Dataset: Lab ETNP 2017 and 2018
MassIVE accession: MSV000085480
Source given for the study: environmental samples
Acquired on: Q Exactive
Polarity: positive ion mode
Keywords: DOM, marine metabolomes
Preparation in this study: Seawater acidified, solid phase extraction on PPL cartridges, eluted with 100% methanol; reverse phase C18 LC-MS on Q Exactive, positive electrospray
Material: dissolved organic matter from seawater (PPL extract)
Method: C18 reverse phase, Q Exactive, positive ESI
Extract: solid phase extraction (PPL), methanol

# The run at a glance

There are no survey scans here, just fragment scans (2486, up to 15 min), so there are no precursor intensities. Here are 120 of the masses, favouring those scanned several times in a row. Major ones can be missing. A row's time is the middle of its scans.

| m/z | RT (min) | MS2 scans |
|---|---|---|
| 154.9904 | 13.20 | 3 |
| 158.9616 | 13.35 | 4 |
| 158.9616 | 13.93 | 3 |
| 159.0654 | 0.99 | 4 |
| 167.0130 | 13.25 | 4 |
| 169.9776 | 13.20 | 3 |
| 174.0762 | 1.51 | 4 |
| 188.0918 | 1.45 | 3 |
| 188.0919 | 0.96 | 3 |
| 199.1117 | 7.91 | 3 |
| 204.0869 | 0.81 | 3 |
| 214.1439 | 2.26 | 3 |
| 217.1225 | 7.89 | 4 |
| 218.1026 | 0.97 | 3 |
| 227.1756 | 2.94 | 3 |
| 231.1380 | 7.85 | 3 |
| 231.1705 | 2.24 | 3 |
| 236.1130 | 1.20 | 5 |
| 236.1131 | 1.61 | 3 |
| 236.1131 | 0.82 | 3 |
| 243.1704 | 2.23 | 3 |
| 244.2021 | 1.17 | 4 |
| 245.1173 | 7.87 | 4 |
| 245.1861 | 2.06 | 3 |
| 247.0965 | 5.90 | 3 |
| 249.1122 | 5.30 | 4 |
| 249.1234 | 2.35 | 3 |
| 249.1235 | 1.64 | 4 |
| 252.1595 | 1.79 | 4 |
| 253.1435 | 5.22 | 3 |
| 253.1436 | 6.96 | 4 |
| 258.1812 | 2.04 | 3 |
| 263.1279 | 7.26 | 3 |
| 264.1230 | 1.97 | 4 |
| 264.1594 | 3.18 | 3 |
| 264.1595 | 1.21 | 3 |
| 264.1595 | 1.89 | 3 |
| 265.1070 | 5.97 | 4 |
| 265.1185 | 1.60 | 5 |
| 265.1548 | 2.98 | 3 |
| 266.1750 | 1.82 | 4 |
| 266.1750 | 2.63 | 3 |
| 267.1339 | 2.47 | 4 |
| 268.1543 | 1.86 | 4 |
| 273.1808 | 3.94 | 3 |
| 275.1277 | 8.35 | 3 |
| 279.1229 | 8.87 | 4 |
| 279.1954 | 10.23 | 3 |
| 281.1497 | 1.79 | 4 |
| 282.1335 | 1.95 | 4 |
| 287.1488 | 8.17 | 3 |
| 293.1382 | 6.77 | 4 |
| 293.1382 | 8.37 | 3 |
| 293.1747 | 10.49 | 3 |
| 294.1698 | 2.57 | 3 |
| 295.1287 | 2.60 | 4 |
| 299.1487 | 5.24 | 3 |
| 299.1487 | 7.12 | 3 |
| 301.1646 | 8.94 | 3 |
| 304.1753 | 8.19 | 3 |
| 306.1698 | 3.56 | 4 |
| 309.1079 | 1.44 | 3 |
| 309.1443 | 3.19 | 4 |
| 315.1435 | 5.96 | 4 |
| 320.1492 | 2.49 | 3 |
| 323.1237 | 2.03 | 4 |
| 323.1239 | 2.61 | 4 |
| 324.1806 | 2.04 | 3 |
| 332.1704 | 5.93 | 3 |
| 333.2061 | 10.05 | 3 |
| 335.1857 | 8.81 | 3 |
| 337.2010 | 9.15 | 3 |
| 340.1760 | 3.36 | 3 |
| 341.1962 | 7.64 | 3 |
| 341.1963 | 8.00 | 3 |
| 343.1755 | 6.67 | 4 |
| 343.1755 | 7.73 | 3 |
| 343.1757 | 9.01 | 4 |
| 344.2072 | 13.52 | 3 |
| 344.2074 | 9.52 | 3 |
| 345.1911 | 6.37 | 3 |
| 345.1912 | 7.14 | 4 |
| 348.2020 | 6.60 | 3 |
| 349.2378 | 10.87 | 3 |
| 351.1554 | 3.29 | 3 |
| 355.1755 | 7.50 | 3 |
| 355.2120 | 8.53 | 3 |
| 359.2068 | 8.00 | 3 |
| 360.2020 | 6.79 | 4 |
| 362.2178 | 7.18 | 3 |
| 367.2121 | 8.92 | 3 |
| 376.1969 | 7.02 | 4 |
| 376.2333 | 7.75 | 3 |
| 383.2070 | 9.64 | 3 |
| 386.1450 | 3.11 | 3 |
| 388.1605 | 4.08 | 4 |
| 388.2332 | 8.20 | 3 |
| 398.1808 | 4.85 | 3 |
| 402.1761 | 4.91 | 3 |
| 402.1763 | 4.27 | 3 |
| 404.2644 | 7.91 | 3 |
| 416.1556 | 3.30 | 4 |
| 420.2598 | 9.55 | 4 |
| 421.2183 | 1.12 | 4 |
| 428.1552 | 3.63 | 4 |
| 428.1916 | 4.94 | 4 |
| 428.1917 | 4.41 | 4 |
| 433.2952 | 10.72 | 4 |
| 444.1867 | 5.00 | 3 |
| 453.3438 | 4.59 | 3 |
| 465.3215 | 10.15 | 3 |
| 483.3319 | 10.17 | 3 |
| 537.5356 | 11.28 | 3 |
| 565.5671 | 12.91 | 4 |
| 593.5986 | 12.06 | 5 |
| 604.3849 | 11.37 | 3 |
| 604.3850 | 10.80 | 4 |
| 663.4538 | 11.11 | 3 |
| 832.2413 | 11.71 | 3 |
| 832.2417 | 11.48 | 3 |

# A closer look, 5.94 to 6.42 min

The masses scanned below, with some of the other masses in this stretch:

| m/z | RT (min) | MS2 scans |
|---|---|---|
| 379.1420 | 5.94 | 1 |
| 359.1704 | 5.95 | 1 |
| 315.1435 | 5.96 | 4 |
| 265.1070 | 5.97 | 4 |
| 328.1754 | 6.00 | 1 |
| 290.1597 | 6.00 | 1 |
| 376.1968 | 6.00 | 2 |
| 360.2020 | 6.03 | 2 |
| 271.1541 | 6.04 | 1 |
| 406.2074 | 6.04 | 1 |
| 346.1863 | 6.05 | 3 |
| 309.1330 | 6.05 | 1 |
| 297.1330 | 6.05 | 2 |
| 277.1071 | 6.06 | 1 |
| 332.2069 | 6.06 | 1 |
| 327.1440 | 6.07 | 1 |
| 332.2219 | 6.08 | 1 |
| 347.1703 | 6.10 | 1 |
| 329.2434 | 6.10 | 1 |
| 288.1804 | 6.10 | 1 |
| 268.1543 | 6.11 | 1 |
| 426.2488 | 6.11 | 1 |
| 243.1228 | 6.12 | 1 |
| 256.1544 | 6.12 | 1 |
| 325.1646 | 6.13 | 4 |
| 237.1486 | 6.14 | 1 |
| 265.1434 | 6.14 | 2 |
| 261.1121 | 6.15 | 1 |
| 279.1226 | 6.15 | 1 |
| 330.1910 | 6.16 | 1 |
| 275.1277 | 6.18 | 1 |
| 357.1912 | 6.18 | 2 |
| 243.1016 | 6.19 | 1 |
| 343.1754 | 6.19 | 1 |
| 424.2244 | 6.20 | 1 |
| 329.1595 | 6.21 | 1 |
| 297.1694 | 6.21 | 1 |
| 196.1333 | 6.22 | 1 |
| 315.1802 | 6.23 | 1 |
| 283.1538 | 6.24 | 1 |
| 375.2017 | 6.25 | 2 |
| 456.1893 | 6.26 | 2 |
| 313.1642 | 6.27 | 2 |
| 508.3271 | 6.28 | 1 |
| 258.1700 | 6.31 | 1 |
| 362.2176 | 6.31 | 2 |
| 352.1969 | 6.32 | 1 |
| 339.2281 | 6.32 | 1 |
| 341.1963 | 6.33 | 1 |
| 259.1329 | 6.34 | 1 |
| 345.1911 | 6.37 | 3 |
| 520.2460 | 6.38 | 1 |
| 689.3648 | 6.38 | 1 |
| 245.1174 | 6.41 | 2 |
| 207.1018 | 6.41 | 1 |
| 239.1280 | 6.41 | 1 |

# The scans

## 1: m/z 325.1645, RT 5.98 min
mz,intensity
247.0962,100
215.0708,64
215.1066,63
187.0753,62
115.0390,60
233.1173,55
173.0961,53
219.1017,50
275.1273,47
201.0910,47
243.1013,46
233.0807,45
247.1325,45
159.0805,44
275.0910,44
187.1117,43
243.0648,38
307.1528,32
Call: Ion C17H25O6+, likely [M+H]+ of C17H24O6; structure open.
Peak formulas, by exact mass: 115.0390: C5H7O3+; 159.0805: C11H11O+; 173.0961: C12H13O+; 187.1117: C13H15O+; 215.1066: C14H15O2+; 219.1017: C13H15O3+; 233.1173: C14H17O3+ loss of C3H8O3; 243.1013: C15H15O3+; 247.0962: C14H15O4+; 247.1325: C15H19O3+ loss of C2H6O3; 275.1273: C16H19O4+

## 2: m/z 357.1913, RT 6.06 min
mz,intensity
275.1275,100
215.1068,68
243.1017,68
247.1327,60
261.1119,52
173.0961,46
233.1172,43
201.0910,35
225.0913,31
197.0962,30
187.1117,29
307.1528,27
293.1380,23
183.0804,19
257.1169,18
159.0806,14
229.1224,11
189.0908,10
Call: Ion C18H29O7+, likely [M+H]+ of C18H28O7; structure open.
Peak formulas, by exact mass: 159.0806: C11H11O+; 173.0961: C12H13O+; 183.0804: C13H11O+; 187.1117: C13H15O+; 189.0908: C12H13O2+; 225.0913: C15H13O2+; 229.1224: C15H17O2+; 243.1017: C15H15O3+; 247.1327: C15H19O3+; 257.1169: C16H17O3+; 261.1119: C15H17O4+; 275.1275: C16H19O4+; 293.1380: C16H21O5+

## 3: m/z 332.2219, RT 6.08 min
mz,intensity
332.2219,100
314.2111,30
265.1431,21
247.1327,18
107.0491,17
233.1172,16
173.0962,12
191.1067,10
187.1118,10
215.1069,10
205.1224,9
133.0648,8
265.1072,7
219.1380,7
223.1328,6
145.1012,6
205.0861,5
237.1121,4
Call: Best ion formula, uncertain: C20H30NO3+.
Peak formulas, by exact mass: 107.0491: C7H7O+; 133.0648: C9H9O+; 173.0962: C12H13O+; 187.1118: C13H15O+; 191.1067: C12H15O2+; 205.0861: C12H13O3+; 205.1224: C13H17O2+; 215.1069: C14H15O2+; 219.1380: C14H19O2+; 223.1328: C13H19O3+; 233.1172: C14H17O3+ loss of C6H13N; 247.1327: C15H19O3+ loss of C5H11N; 314.2111: C20H28NO2+ loss of H2O; 332.2219: precursor

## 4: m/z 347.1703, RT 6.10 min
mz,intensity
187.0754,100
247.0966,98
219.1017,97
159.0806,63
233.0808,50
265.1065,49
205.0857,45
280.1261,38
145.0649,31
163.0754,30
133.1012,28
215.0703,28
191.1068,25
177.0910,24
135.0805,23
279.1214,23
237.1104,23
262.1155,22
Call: Ion C16H27O8+, likely [M+H]+ of C16H26O8; structure open.
Peak formulas, by exact mass: 133.1012: C10H13+; 135.0805: C9H11O+; 145.0649: C10H9O+; 159.0806: C11H11O+; 163.0754: C10H11O2+; 177.0910: C11H13O2+; 187.0754: C12H11O2+; 215.0703: C13H11O3+; 219.1017: C13H15O3+; 233.0808: C13H13O4+; 247.0966: C14H15O4+; 265.1065: C14H17O5+

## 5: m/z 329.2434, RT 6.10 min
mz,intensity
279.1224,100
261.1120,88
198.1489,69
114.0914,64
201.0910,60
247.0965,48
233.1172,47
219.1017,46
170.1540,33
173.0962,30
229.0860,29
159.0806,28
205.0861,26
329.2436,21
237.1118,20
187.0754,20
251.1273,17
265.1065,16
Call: Composition C17H33N2O4+; not identified further. This scan alone may not settle the call. Some main peaks are unassigned, so the spectrum may be mixed.

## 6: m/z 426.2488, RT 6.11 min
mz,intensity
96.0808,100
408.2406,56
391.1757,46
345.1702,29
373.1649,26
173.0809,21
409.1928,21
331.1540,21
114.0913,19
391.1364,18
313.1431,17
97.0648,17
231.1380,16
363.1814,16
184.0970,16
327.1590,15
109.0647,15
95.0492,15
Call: Best ion formula, uncertain: C22H36NO7+.
Peak formulas, by exact mass: 95.0492: C6H7O+; 96.0808: C6H10N+; 97.0648: C6H9O+; 109.0647: C7H9O+; 114.0913: C6H12NO+; 173.0809: C8H13O4+; 184.0970: C9H14NO3+; 231.1380: C15H19O2+; 313.1431: C19H21O4+; 327.1590: C20H23O4+; 331.1540: C19H23O5+; 345.1702: C20H25O5+; 363.1814: C20H27O6+

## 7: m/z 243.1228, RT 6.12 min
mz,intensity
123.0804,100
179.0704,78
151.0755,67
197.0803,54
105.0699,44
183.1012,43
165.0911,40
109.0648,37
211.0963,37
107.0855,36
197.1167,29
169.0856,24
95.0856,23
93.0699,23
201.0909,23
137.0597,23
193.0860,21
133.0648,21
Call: Ion C12H19O5+, likely [M+H]+ of C12H18O5; structure open.
Peak formulas, by exact mass: 93.0699: C7H9+; 95.0856: C7H11+; 105.0699: C8H9+; 107.0855: C8H11+; 109.0648: C7H9O+; 123.0804: C8H11O+; 133.0648: C9H9O+; 137.0597: C8H9O2+; 151.0755: C9H11O2+ loss of C3H8O3; 165.0911: C10H13O2+ loss of C2H6O3; 169.0856: C9H13O3+ loss of C3H6O2; 179.0704: C10H11O3+; 183.1012: C10H15O3+ loss of C2H4O2; 193.0860: C11H13O3+; 197.0803: C10H13O4+ loss of C2H6O; 197.1167: C11H17O3+ loss of CH2O2; 211.0963: C11H15O4+ loss of CH4O

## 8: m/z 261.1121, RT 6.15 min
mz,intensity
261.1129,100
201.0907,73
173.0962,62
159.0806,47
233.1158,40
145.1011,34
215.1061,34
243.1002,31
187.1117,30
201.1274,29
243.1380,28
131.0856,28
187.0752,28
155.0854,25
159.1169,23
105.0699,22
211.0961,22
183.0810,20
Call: Composition C15H17O4+; not identified further.
Peak formulas, by exact mass: 105.0699: C8H9+; 131.0856: C10H11+; 155.0854: C12H11+; 159.0806: C11H11O+; 159.1169: C12H15+; 173.0962: C12H13O+ loss of C3H4O3; 183.0810: C13H11O+ loss of C2H6O3; 187.0752: C12H11O2+ loss of C3H6O2; 187.1117: C13H15O+ loss of C2H2O3; 201.0907: C13H13O2+ loss of C2H4O2; 211.0961: C11H15O4+ loss of C4H2; 215.1061: C14H15O2+ loss of CH2O2; 261.1129: precursor

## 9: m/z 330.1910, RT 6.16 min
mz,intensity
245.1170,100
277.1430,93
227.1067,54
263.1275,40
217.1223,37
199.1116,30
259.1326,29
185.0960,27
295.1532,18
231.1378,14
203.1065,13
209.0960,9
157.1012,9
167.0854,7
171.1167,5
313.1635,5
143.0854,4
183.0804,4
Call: Ion C16H28NO6+, likely [M+NH4]+ of C16H24O6; structure open.
Peak formulas, by exact mass: 143.0854: C11H11+; 157.1012: C12H13+; 167.0854: C13H11+; 171.1167: C13H15+; 183.0804: C13H11O+; 185.0960: C13H13O+; 199.1116: C14H15O+; 203.1065: C13H15O2+; 217.1223: C14H17O2+; 227.1067: C15H15O2+; 231.1378: C15H19O2+; 245.1170: C15H17O3+; 259.1326: C16H19O3+; 263.1275: C15H19O4+; 277.1430: C16H21O4+ loss of 2 H2O + NH3; 295.1532: C16H23O5+ loss of H2O + NH3; 313.1635: C16H25O6+ loss of NH3

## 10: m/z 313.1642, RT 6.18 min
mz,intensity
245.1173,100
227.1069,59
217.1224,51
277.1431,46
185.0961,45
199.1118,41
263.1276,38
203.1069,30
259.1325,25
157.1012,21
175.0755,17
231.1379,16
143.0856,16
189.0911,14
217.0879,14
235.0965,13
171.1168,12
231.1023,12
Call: Composition C16H25O6+; not identified further.
Peak formulas, by exact mass: 143.0856: C11H11+; 157.1012: C12H13+; 171.1168: C13H15+; 185.0961: C13H13O+; 199.1118: C14H15O+; 203.1069: C13H15O2+; 217.1224: C14H17O2+; 227.1069: C15H15O2+; 231.1023: C14H15O3+; 231.1379: C15H19O2+; 235.0965: C13H15O4+; 245.1173: C15H17O3+; 259.1325: C16H19O3+ loss of 3 H2O; 263.1276: C15H19O4+; 277.1431: C16H21O4+ loss of 2 H2O

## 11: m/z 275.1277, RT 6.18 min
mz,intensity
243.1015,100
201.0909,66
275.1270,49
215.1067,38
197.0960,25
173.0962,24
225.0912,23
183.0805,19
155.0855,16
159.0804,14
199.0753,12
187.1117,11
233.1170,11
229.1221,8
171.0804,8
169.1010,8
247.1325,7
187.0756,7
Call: Composition C16H19O4+; not identified further.
Peak formulas, by exact mass: 155.0855: C12H11+; 159.0804: C11H11O+; 169.1010: C13H13+; 171.0804: C12H11O+; 173.0962: C12H13O+; 183.0805: C13H11O+ loss of C3H8O3; 187.0756: C12H11O2+ loss of C4H8O2; 187.1117: C13H15O+ loss of C3H4O3; 197.0960: C14H13O+ loss of C2H6O3; 199.0753: C13H11O2+ loss of C3H8O2; 201.0909: C13H13O2+ loss of C3H6O2; 215.1067: C14H15O2+ loss of C2H4O2; 225.0912: C15H13O2+; 229.1221: C15H17O2+ loss of CH2O2; 233.1170: C14H17O3+ loss of C2H2O; 243.1015: C15H15O3+ loss of CH4O; 247.1325: C15H19O3+ loss of CO; 275.1270: precursor

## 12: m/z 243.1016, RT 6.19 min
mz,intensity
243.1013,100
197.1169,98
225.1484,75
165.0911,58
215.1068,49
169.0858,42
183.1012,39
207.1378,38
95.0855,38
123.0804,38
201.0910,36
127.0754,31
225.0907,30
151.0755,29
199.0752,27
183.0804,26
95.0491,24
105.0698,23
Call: Best ion formula, uncertain: C15H15O3+.
Peak formulas, by exact mass: 95.0491: C6H7O+; 95.0855: C7H11+; 105.0698: C8H9+; 123.0804: C8H11O+; 127.0754: C7H11O2+; 151.0755: C9H11O2+ loss of C6H4O; 183.0804: C13H11O+ loss of C2H4O2; 199.0752: C13H11O2+ loss of C2H4O; 201.0910: C13H13O2+ loss of C2H2O; 215.1068: C14H15O2+ loss of CO; 225.0907: C15H13O2+ loss of H2O; 243.1013: precursor

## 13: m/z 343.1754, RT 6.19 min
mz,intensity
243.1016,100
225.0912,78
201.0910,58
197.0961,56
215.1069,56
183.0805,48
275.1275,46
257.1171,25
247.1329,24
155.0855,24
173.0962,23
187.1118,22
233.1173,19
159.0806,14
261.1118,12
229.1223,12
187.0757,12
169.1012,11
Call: Ion C17H27O7+, likely [M+H]+ of C17H26O7; structure open.
Peak formulas, by exact mass: 155.0855: C12H11+; 159.0806: C11H11O+; 169.1012: C13H13+; 173.0962: C12H13O+; 183.0805: C13H11O+; 187.0757: C12H11O2+; 187.1118: C13H15O+; 197.0961: C14H13O+; 215.1069: C14H15O2+; 225.0912: C15H13O2+; 229.1223: C15H17O2+; 233.1173: C14H17O3+; 243.1016: C15H15O3+; 247.1329: C15H19O3+; 257.1171: C16H17O3+; 261.1118: C15H17O4+; 275.1275: C16H19O4+

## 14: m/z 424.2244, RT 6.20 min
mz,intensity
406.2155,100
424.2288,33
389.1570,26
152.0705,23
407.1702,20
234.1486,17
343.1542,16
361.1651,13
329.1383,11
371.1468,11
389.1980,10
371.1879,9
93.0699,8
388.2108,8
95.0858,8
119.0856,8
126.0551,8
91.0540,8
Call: Ion C23H35ClNO4+, likely [M+H]+ of C23H34ClNO4; structure open. This scan alone may not settle the call.
Peak formulas, by exact mass: 91.0540: C7H7+; 93.0699: C7H9+; 95.0858: C7H11+; 119.0856: C9H11+; 126.0551: C6H8NO2+; 152.0705: C8H10NO2+; 234.1486: C14H20NO2+; 329.1383: C16H24ClNO4+•; 343.1542: C17H26ClNO4+•; 406.2155: C23H33ClNO3+ loss of H2O; 424.2288: precursor

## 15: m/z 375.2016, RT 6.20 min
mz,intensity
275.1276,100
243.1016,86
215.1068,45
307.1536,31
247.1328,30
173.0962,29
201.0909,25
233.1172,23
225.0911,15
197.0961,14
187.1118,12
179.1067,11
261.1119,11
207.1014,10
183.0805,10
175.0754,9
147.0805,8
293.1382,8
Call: Ion C18H31O8+, likely [M+H]+ of C18H30O8; structure open.
Peak formulas, by exact mass: 147.0805: C10H11O+; 173.0962: C12H13O+; 175.0754: C11H11O2+; 179.1067: C11H15O2+; 183.0805: C13H11O+; 187.1118: C13H15O+; 197.0961: C14H13O+; 201.0909: C13H13O2+; 243.1016: C15H15O3+; 247.1328: C15H19O3+; 261.1119: C15H17O4+; 275.1276: C16H19O4+; 293.1382: C16H21O5+; 307.1536: C17H23O5+

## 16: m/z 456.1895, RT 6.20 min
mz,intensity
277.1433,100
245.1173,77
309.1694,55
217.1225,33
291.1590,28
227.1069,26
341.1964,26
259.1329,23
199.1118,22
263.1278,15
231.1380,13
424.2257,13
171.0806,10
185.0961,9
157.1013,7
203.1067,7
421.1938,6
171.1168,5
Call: By mass alone: 171.1168 C13H15+, 157.1013 C12H13+. Candidate ion formulas, none certain: C20H31N3O7P+, score 0.23.

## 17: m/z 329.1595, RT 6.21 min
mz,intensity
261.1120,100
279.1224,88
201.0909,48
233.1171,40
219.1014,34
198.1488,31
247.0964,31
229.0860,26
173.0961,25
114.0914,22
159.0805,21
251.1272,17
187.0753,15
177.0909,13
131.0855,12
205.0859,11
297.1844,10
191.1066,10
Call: Ion C16H25O7+, likely [M+H]+ of C16H24O7; structure open.
Peak formulas, by exact mass: 131.0855: C10H11+; 159.0805: C11H11O+; 173.0961: C12H13O+; 177.0909: C11H13O2+; 191.1066: C12H15O2+; 201.0909: C13H13O2+; 219.1014: C13H15O3+; 229.0860: C14H13O3+; 233.1171: C14H17O3+; 247.0964: C14H15O4+; 251.1272: C14H19O4+ loss of C2H6O3; 261.1120: C15H17O4+; 279.1224: C15H19O5+

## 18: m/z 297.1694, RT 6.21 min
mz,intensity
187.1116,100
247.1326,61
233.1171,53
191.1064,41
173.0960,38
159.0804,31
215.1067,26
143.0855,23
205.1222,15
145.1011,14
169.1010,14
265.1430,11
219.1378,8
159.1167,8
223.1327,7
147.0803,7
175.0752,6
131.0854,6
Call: Ion C16H25O5+, likely [M+H]+ of C16H24O5; structure open.
Peak formulas, by exact mass: 131.0854: C10H11+; 143.0855: C11H11+; 147.0803: C10H11O+; 159.0804: C11H11O+; 159.1167: C12H15+; 169.1010: C13H13+; 187.1116: C13H15O+; 191.1064: C12H15O2+; 205.1222: C13H17O2+ loss of C3H8O3; 215.1067: C14H15O2+; 219.1378: C14H19O2+ loss of C2H6O3; 223.1327: C13H19O3+ loss of C3H6O2; 233.1171: C14H17O3+; 247.1326: C15H19O3+; 265.1430: C15H21O4+ loss of CH4O

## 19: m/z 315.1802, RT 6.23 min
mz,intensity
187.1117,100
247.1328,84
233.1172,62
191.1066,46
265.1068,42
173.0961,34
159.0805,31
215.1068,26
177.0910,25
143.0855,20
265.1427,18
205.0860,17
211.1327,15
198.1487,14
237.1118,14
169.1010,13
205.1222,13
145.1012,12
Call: Ion C16H27O6+, likely [M+H]+ of C16H26O6; structure open.
Peak formulas, by exact mass: 143.0855: C11H11+; 159.0805: C11H11O+; 169.1010: C13H13+; 173.0961: C12H13O+; 187.1117: C13H15O+; 205.1222: C13H17O2+; 211.1327: C12H19O3+; 215.1068: C14H15O2+; 233.1172: C14H17O3+; 237.1118: C13H17O4+; 247.1328: C15H19O3+; 265.1427: C15H21O4+

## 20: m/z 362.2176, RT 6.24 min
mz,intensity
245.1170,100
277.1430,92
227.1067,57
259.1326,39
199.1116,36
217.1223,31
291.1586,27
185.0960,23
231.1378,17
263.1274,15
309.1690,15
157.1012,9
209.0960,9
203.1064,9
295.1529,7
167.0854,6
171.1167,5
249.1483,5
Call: Ion C17H32NO7+, likely [M+NH4]+ of C17H28O7; structure open.
Peak formulas, by exact mass: 157.1012: C12H13+; 167.0854: C13H11+; 171.1167: C13H15+; 185.0960: C13H13O+; 199.1116: C14H15O+; 217.1223: C14H17O2+; 231.1378: C15H19O2+; 245.1170: C15H17O3+; 249.1483: C15H21O3+; 259.1326: C16H19O3+; 263.1274: C15H19O4+; 277.1430: C16H21O4+; 291.1586: C17H23O4+; 309.1690: C17H25O5+ loss of 2 H2O + NH3

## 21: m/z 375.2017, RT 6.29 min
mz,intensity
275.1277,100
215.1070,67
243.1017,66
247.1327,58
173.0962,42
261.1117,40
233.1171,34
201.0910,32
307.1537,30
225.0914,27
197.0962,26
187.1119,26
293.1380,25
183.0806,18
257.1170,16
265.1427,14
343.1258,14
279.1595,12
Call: Ion C18H31O8+, likely [M+H]+ of C18H30O8; structure open.
Peak formulas, by exact mass: 173.0962: C12H13O+; 183.0806: C13H11O+; 187.1119: C13H15O+; 197.0962: C14H13O+; 201.0910: C13H13O2+; 243.1017: C15H15O3+; 247.1327: C15H19O3+; 257.1170: C16H17O3+; 261.1117: C15H17O4+; 265.1427: C15H21O4+; 275.1277: C16H19O4+; 279.1595: C16H23O4+; 293.1380: C16H21O5+; 307.1537: C17H23O5+

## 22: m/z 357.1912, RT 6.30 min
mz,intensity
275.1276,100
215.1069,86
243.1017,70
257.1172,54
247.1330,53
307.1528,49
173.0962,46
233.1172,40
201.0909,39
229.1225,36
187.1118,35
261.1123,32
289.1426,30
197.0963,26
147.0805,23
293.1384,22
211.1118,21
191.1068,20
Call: Ion C18H29O7+, likely [M+H]+ of C18H28O7; structure open.
Peak formulas, by exact mass: 147.0805: C10H11O+; 173.0962: C12H13O+; 187.1118: C13H15O+; 191.1068: C12H15O2+; 211.1118: C15H15O+; 229.1225: C15H17O2+; 243.1017: C15H15O3+; 247.1330: C15H19O3+; 257.1172: C16H17O3+; 261.1123: C15H17O4+; 275.1276: C16H19O4+; 289.1426: C17H21O4+; 293.1384: C16H21O5+

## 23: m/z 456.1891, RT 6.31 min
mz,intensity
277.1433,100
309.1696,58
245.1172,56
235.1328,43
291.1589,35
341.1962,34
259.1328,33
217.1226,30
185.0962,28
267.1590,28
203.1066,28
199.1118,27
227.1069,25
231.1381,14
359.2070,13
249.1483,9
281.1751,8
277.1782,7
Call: Candidate ion formulas, none certain: C20H31N3O7P+, score 0.14.

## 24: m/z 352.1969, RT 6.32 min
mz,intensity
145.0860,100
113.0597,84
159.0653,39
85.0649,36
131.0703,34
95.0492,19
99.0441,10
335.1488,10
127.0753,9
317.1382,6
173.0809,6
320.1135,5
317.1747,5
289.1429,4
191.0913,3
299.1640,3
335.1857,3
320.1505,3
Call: Best ion formula, uncertain: C15H30NO8+.
Peak formulas, by exact mass: 85.0649: C5H9O+; 95.0492: C6H7O+; 99.0441: C5H7O2+; 113.0597: C6H9O2+; 127.0753: C7H11O2+; 131.0703: C6H11O3+; 159.0653: C7H11O4+; 173.0809: C8H13O4+

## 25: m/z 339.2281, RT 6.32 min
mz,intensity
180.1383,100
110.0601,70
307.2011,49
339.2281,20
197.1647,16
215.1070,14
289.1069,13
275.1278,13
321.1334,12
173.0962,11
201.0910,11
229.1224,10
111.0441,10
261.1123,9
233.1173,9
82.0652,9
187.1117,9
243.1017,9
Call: Ion C18H31N2O4+, likely [M+H]+ of C18H30N2O4; structure open.
Peak formulas, by exact mass: 82.0652: C5H8N+; 110.0601: C6H8NO+; 111.0441: C6H7O2+; 173.0962: C12H13O+; 180.1383: C11H18NO+; 197.1647: C11H21N2O+; 229.1224: C15H17O2+; 307.2011: C17H27N2O3+ loss of CH4O; 339.2281: precursor

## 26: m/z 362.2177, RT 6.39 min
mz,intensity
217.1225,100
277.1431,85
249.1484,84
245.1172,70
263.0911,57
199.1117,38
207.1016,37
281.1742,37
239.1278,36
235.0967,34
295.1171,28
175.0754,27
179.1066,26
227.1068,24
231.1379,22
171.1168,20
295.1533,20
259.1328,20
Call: Tentatively Xylaric acid C, COCC1(O)CCC(C(C)C)C(C=C(CO)C(=O)O)C1C(=O)OC or a related isomer (C17H28O7, [M+NH4]+).
Peak formulas, by exact mass: 171.1168: C13H15+; 175.0754: C11H11O2+; 179.1066: C11H15O2+; 199.1117: C14H15O+; 217.1225: C14H17O2+; 231.1379: C15H19O2+; 245.1172: C15H17O3+; 249.1484: C15H21O3+; 259.1328: C16H19O3+; 277.1431: C16H21O4+; 281.1742: C16H25O4+; 295.1533: C16H23O5+
Possible structures for C17H28O7 [M+NH4]+ (probability): 10% Xylaric acid C, COCC1(O)CCC(C(C)C)C(C=C(CO)C(=O)O)C1C(=O)OC; 90% not listed

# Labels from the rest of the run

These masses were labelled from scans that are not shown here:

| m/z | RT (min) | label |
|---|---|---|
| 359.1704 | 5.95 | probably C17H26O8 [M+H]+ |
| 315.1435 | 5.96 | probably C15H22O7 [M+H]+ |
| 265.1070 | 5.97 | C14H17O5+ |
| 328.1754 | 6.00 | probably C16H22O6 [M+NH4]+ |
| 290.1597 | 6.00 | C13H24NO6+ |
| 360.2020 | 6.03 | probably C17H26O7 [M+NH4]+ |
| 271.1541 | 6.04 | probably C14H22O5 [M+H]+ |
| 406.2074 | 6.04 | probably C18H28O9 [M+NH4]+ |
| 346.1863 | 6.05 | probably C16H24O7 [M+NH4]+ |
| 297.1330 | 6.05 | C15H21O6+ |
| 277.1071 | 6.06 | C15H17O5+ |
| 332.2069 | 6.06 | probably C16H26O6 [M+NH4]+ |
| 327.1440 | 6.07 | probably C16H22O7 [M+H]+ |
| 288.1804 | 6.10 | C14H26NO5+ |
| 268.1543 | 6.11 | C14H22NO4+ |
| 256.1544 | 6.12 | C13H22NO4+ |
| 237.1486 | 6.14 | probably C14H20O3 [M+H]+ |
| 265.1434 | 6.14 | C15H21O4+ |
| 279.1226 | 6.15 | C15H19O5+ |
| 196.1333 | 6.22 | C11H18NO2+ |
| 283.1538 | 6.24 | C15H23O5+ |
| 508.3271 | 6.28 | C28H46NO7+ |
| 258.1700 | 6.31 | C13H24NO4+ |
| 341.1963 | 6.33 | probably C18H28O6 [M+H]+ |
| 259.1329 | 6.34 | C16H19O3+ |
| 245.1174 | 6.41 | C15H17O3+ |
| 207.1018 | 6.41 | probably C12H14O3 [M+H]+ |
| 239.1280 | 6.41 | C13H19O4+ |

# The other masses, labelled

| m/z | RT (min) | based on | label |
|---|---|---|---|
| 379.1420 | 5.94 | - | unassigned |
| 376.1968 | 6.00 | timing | probably [M+NH4]+ of the molecule that gives 359.1704 (C17H26O8) |
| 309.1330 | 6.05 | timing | probably [M+H-H2O]+ of the molecule that gives 327.1440 (C16H22O7) |
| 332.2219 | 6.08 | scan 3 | tentatively C20H30NO3+ |
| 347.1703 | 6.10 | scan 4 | probably C16H26O8 [M+H]+ |
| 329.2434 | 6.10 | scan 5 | probably C17H33N2O4+ (the spectrum may be mixed) |
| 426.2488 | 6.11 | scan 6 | tentatively C22H36NO7+ |
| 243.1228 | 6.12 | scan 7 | probably C12H18O5 [M+H]+ |
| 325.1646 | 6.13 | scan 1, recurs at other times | probably C17H24O6 [M+H]+ (perhaps background, or a peak's tail) |
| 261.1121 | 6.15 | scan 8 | C15H17O4+ |
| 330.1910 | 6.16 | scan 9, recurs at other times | probably C16H24O6 [M+NH4]+ (perhaps background, or a peak's tail) |
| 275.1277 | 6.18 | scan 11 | C16H19O4+ |
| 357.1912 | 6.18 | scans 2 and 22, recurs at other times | probably C18H28O7 [M+H]+ (perhaps background, or a peak's tail) |
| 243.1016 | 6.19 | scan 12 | tentatively C15H15O3+ |
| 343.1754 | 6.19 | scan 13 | probably C17H26O7 [M+H]+ |
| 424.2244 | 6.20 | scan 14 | probably C23H34ClNO4 [M+H]+ |
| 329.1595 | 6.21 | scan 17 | probably C16H24O7 [M+H]+ |
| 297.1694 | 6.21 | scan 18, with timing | probably [M+H-H2O]+ of the molecule that gives 315.1802 (C16H26O6) |
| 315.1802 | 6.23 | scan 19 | probably C16H26O6 [M+H]+ |
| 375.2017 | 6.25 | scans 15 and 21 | probably C18H30O8 [M+H]+ |
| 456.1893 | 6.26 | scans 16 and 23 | unassigned |
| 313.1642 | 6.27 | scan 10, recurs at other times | C16H25O6+ (perhaps background, or a peak's tail) |
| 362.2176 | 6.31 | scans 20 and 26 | tentatively Xylaric acid C or an isomer, C17H28O7 [M+NH4]+ |
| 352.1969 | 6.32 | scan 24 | tentatively C15H30NO8+ |
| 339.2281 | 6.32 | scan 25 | probably C18H30N2O4 [M+H]+ |
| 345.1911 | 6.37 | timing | probably [M+H]+ of the molecule that gives 362.2176 (tentatively Xylaric acid C or an isomer) |
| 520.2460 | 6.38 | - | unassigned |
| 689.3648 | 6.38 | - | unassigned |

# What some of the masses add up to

- At 5.95 min, 2 masses probably come from one molecule, C17H26O8: 359.1704 [M+H]+ and 376.1968 [M+NH4]+.
- At 6.07 min, 2 masses probably come from one molecule, C16H22O7: 327.1440 [M+H]+ and 309.1330 [M+H-H2O]+.
- At 6.23 min, 2 masses probably come from one molecule, C16H26O6: 315.1802 [M+H]+ and 297.1694 [M+H-H2O]+.
- At 6.31 min, 2 masses probably come from one molecule, tentatively Xylaric acid C or an isomer (C17H28O7): 362.2176 [M+NH4]+ and 345.1911 [M+H]+.